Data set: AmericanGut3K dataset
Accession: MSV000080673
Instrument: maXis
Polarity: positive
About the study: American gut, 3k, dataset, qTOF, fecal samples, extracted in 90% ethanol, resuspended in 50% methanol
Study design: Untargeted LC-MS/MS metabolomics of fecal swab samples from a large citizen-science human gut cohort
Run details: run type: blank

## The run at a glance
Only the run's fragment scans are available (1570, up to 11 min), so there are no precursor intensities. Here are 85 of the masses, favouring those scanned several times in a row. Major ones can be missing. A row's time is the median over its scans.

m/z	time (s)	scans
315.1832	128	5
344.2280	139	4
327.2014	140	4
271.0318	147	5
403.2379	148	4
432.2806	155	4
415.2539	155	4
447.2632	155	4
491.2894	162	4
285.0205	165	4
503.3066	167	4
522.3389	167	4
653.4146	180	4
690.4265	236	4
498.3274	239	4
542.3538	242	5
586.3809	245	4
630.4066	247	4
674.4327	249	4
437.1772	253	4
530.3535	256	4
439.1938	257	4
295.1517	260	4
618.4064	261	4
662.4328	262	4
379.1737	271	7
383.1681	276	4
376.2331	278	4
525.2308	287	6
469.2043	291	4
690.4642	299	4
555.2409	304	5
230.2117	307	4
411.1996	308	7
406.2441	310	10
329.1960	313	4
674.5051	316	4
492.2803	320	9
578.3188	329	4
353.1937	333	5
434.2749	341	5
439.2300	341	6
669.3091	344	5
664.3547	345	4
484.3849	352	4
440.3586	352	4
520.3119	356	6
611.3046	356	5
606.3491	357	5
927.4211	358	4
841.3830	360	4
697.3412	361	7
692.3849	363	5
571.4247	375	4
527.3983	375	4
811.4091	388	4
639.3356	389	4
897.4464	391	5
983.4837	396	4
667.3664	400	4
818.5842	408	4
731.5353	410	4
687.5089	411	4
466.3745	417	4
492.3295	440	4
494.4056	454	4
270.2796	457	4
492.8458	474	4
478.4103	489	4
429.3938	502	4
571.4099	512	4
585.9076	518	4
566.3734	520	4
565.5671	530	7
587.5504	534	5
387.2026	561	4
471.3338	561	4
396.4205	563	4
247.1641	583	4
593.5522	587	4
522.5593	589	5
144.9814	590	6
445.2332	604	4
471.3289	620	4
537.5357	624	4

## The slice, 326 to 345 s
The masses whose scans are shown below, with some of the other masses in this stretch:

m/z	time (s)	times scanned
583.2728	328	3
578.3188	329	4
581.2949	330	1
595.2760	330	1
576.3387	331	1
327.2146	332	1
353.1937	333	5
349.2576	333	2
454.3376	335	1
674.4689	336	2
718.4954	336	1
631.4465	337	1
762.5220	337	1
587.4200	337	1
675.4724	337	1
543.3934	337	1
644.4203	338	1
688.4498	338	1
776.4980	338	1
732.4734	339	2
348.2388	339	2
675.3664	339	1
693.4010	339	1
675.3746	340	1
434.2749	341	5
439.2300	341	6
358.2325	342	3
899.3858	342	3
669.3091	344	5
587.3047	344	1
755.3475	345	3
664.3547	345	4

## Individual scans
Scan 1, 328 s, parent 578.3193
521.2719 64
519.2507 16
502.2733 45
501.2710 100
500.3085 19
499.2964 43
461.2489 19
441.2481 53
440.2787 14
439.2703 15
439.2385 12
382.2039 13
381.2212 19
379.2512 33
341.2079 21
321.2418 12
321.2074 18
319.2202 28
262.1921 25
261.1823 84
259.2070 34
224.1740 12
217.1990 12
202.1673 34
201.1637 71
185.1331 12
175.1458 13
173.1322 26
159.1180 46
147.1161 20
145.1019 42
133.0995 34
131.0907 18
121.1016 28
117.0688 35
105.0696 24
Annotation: Ion formula probably C27H48NO12+. A better scan would help confirm this.
Peaks: 501.2710 C25H41O10+ (loss of C2H7NO2); 441.2481 C23H37O8+; 440.2787 C24H40O7+•; 439.2703 C24H39O7+; 382.2039 C16H32NO9+; 379.2512 C25H33NO2+•; 321.2418 C20H33O3+; 321.2074 C19H29O4+; 262.1921 C17H26O2+•; 201.1637 C15H21+; 185.1331 C14H17+; 173.1322 C13H17+; 147.1161 C11H15+; 145.1019 C11H13+; 121.1016 C9H13+; 117.0688 C9H9+; 105.0696 C8H9+

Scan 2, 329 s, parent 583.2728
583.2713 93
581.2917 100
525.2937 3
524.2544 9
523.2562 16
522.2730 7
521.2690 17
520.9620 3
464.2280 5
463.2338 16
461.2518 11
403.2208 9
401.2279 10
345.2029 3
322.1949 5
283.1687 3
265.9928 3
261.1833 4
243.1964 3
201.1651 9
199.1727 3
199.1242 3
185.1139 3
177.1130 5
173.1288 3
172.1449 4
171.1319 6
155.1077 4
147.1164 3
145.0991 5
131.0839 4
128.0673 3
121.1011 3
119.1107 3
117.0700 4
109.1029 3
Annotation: Ion formula probably C27H44NaO12+. A better scan would help confirm this.

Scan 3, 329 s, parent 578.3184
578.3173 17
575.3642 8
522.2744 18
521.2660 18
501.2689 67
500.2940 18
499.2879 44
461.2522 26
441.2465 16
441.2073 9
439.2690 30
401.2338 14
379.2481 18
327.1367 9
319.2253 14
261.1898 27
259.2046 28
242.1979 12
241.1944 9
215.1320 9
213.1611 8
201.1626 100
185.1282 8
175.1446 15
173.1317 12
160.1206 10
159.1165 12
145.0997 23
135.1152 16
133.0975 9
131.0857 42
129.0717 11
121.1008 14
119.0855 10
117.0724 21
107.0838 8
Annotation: Ion formula probably C27H48NO12+.
Peaks: 578.3173 C27H48NO12+ (precursor); 501.2689 C25H41O10+ (loss of C2H7NO2); 499.2879 C26H43O9+ (loss of CH5NO3); 461.2522 C26H37O7+; 441.2465 C23H37O8+; 439.2690 C24H39O7+; 401.2338 C24H33O5+; 379.2481 C22H35O5+; 319.2253 C20H31O3+; 259.2046 C18H27O+; 241.1944 C18H25+; 201.1626 C15H21+; 173.1317 C13H17+; 159.1165 C12H15+; 131.0857 C10H11+; 121.1008 C9H13+; 119.0855 C9H11+

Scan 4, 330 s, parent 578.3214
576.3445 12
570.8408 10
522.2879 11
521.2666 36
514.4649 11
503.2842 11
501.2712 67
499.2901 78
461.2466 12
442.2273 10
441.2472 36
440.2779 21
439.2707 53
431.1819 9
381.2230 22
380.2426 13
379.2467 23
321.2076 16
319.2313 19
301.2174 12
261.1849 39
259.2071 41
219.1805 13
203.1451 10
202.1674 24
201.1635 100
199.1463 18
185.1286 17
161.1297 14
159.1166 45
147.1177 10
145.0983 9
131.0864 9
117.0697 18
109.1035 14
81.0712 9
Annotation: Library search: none. No confident formula. Small ions: 159.1166 C12H15+, 117.0697 C9H9+.

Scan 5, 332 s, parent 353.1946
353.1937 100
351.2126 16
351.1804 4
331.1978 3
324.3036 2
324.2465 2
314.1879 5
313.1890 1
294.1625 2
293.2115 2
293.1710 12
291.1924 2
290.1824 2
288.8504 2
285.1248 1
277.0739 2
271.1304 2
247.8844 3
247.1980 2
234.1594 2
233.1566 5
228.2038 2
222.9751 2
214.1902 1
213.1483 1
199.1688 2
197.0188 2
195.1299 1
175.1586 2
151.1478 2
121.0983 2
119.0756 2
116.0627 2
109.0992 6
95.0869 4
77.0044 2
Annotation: The ion is C17H30NaO6+. A better scan would help confirm this.

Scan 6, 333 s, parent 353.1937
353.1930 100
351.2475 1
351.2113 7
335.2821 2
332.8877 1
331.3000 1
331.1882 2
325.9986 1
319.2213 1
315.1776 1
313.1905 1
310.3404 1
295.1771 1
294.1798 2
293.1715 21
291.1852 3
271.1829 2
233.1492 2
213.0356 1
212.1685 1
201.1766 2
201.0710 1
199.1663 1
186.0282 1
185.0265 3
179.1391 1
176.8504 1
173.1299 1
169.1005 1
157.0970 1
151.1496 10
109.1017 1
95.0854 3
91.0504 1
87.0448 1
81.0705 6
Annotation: The ion is C17H30NaO6+. A better scan would help confirm this.
Peaks: 353.1930 C17H30NaO6+ (precursor); 293.1715 C15H26NaO4+ (loss of C2H4O2); 233.1492 C13H22NaO2+; 213.0356 C7H10NaO6+; 179.1391 C10H20NaO+; 169.1005 C13H13+; 109.1017 C8H13+; 95.0854 C7H11+; 87.0448 C4H7O2+; 81.0705 C6H9+

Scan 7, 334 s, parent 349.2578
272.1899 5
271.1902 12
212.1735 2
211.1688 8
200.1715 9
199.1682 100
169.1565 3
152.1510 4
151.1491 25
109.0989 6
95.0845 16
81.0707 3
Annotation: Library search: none. Formula candidates: C18H37O6+ 0.51. If right, neutral C18H36O6, [M+H]+. If C18H37O6+: peaks explained: 271.1902 C15H27O4+, 199.1682 C12H23O2+, 95.0845 C7H11+.

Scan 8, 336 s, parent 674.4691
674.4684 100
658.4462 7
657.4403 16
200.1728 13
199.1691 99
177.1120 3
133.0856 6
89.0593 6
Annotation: [M+NH4]+ of C32H64O13, probably CCCCCCCCCC(=O)OCCOCCOCCOCCOCCOCCOCCOCCOCCOCCOCCO. Class: Fatty Acyls.
Peaks: 674.4684 C32H68NO13+ (precursor); 657.4403 C32H65O13+ (loss of NH3); 199.1691 C12H23O2+ (*CCOC(=O)CCCCCCCCC); 89.0593 C4H9O2+ (*CCOCCO)
Chance of each structure for C32H64O13 [M+NH4]+: CCCCCCCCCC(=O)OCCOCCOCCOCCOCCOCCOCCOCCOCCOCCOCCO 0.76; not listed 0.24

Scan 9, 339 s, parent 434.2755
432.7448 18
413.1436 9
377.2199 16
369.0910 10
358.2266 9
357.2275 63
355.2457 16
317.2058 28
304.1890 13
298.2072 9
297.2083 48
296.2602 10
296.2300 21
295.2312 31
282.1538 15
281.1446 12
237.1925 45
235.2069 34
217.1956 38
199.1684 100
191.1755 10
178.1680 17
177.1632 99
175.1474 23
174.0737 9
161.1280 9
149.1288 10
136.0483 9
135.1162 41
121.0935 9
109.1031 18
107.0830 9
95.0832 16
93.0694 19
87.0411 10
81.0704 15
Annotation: Ion formula probably C21H40NO8+. A better scan would help confirm this.
Peaks: 357.2275 C19H33O6+ (loss of C2H7NO2); 355.2457 C20H35O5+ (loss of CH5NO3); 304.1890 C18H26NO3+; 297.2083 C20H27NO+•; 282.1538 C11H24NO7+; 217.1956 C16H25+; 199.1684 C12H23O2+; 177.1632 C13H21+; 175.1474 C13H19+; 135.1162 C10H15+; 93.0694 C7H9+; 81.0704 C6H9+

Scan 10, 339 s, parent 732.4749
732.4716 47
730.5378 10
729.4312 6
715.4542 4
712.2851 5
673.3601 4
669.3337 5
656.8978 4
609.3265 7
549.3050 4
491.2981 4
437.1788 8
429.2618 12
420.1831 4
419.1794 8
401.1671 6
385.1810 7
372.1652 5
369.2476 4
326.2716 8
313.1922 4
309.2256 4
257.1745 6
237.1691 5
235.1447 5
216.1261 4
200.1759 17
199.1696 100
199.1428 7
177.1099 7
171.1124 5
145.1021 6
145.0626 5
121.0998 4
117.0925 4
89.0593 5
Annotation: Tentatively CCCCCCCCCC(=O)OCCOCCOCCOCCOCCOCCOCCOCCOCCOCCOCCOCC(=O)O (C34H66O15, [M+NH4]+). Class: Carboxylic acids and derivatives. A better scan would help confirm this.
Peaks: 732.4716 C34H70NO15+ (precursor); 372.1652 C17H26NO8+; 309.2256 C15H33O6+; 257.1745 C14H25O4+; 237.1691 C11H25O5+; 199.1696 C12H23O2+; 89.0593 C4H9O2+
Chance of each structure for C34H66O15 [M+NH4]+: CCCCCCCCCC(=O)OCCOCCOCCOCCOCCOCCOCCOCCOCCOCCOCCOCC(=O)O 0.51; CCCCCCCCCC(=O)OCCOC(=O)COCCOCCOCCOCCOCCOCCOCCOCCOCCOCCO (in silico) 0.05; not listed 0.44

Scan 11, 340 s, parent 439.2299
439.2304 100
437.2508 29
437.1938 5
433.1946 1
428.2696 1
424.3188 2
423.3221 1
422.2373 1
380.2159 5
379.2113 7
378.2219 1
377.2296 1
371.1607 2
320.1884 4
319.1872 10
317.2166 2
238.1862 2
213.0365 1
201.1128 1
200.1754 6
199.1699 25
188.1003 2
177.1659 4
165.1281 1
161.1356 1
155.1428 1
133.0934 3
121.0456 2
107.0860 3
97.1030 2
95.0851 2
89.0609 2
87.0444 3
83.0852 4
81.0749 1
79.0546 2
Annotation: Ion C21H36NaO8+, likely [M+Na]+ of C21H36O8; structure open. Class: Carboxylic acids and derivatives.
Peaks: 439.2304 C21H36NaO8+ (precursor); 379.2113 C21H31O6+; 377.2296 C20H34NaO5+ (loss of CH2O3); 319.1872 C17H28NaO4+; 213.0365 C7H10NaO6+; 201.1128 C10H17O4+; 199.1699 C12H23O2+; 155.1428 C10H19O+; 107.0860 C8H11+; 95.0851 C7H11+; 87.0444 C4H7O2+; 83.0852 C6H11+; 79.0546 C6H7+
Chance of each structure for C21H36O8 [M+Na]+: [(2S,3S,4R)-2,3,4-triacetyloxytridecyl] acetate, CCCCCCCCCC(OC(C)=O)C(OC(C)=O)C(COC(C)=O)OC(C)=O 0.16; [7-acetyloxy-4,4-bis(3-acetyloxypropyl)heptyl] acetate, CC(=O)OCCCC(CCCOC(C)=O)(CCCOC(C)=O)CCCOC(C)=O 0.09; not listed 0.75

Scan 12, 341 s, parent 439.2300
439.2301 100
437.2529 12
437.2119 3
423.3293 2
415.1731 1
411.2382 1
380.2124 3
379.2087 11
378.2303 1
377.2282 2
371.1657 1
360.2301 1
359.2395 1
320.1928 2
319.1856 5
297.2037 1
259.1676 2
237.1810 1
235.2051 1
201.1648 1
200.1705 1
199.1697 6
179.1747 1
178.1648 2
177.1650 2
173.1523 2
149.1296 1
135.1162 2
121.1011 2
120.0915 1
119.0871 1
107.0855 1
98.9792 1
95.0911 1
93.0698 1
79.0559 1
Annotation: Ion C21H36NaO8+, likely [M+Na]+ of C21H36O8; structure open. Class: Carboxylic acids and derivatives.
Peaks: 439.2301 C21H36NaO8+ (precursor); 379.2087 C19H32NaO6+ (loss of C2H4O2); 377.2282 C20H34NaO5+ (loss of CH2O3); 371.1657 C16H28NaO8+ (loss of C5H8); 319.1856 C17H28NaO4+; 259.1676 C15H24NaO2+; 237.1810 C13H26NaO2+; 235.2051 C16H27O+; 199.1697 C12H23O2+; 173.1523 C10H21O2+; 135.1162 C10H15+; 121.1011 C9H13+; 107.0855 C8H11+; 93.0698 C7H9+

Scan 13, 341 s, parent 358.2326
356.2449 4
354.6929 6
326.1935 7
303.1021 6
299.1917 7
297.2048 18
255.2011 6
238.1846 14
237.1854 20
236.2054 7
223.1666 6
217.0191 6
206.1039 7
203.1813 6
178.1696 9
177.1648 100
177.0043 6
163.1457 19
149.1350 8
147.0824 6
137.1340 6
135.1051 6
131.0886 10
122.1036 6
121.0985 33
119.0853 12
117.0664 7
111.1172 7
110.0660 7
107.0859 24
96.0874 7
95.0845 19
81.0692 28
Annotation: Ion formula probably C21H32N3S+. A better scan would help confirm this.

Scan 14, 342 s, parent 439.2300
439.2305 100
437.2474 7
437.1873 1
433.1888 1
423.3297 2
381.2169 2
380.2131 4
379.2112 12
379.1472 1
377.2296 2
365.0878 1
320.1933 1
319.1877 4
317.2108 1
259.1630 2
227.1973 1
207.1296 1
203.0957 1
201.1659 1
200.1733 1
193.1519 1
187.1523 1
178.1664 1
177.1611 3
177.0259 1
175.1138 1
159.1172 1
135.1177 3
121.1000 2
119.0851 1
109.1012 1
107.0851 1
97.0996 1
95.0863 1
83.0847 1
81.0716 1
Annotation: The ion is C21H36NaO8+. A better scan would help confirm this.
Peaks: 439.2305 C21H36NaO8+ (precursor); 379.2112 C21H31O6+; 377.2296 C20H34NaO5+ (loss of CH2O3); 317.2108 C20H29O3+; 159.1172 C12H15+; 121.1000 C9H13+; 119.0851 C9H11+; 109.1012 C8H13+; 107.0851 C8H11+; 95.0863 C7H11+; 83.0847 C6H11+

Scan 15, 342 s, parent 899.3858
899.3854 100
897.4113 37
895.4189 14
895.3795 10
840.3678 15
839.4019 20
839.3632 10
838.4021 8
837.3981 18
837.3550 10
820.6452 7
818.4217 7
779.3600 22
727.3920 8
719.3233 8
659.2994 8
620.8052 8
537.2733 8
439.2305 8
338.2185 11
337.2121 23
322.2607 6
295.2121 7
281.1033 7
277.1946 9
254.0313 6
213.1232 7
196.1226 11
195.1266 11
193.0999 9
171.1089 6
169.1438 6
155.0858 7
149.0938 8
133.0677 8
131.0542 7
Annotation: Ion formula probably C41H64NaO20+. A better scan would help confirm this.

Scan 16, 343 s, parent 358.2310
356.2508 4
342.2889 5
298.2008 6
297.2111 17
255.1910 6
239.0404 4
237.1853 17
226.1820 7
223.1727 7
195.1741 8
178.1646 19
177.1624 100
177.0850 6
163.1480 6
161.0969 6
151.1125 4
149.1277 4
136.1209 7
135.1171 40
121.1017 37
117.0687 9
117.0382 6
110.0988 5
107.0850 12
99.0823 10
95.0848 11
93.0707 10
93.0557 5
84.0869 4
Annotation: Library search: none. No confident formula. Small ions: 163.1480 C12H19+, 135.1171 C10H15+, 121.1017 C9H13+, 107.0850 C8H11+, 95.0848 C7H11+.

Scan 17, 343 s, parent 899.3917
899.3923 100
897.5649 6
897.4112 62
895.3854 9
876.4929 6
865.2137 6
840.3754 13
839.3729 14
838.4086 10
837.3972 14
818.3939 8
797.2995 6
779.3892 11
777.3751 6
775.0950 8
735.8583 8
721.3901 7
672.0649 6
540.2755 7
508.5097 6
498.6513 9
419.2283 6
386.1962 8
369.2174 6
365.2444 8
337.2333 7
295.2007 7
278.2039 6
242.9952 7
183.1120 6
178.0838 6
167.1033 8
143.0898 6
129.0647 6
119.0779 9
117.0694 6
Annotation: Ion formula probably C41H64NaO20+. A better scan would help confirm this.

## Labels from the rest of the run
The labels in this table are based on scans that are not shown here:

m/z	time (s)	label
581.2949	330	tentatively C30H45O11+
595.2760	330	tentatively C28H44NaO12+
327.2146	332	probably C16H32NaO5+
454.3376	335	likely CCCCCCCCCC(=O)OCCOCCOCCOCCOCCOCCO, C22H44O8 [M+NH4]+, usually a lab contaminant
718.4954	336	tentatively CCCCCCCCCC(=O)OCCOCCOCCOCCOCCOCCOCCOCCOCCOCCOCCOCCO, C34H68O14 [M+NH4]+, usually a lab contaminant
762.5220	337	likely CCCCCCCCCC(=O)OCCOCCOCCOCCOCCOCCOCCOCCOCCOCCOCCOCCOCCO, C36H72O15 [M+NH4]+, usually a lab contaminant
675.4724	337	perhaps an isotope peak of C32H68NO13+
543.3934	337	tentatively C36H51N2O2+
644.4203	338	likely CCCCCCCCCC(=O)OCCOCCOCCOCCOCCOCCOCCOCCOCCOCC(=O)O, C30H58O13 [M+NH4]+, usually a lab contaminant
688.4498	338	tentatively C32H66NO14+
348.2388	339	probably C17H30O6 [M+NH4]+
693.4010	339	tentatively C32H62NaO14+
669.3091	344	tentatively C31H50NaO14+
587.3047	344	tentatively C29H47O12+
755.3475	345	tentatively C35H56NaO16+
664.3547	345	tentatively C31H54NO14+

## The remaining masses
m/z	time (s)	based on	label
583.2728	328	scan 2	tentatively C27H44NaO12+
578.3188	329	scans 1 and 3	tentatively C27H48NO12+
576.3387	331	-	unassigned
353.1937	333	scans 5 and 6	probably C17H30NaO6+
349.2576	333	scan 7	unassigned
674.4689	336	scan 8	likely CCCCCCCCCC(=O)OCCOCCOCCOCCOCCOCCOCCOCCOCCOCCOCCO, C32H64O13 [M+NH4]+, usually a lab contaminant
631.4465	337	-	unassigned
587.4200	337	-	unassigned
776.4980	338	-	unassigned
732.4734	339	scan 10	tentatively CCCCCCCCCC(=O)OCCOCCOCCOCCOCCOCCOCCOCCOCCOCCOCCOCC(=O)O, C34H66O15 [M+NH4]+, usually a lab contaminant
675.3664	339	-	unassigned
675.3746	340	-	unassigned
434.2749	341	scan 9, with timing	probably [M+NH4]+ of the molecule that gives 439.2300 (C21H36O8)
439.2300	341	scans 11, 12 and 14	probably C21H36O8 [M+Na]+
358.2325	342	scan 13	tentatively C21H32N3S+
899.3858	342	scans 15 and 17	tentatively C41H64NaO20+

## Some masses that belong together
- At 341 s, 2 masses probably come from one molecule, C21H36O8: 439.2300 [M+Na]+ and 434.2749 [M+NH4]+.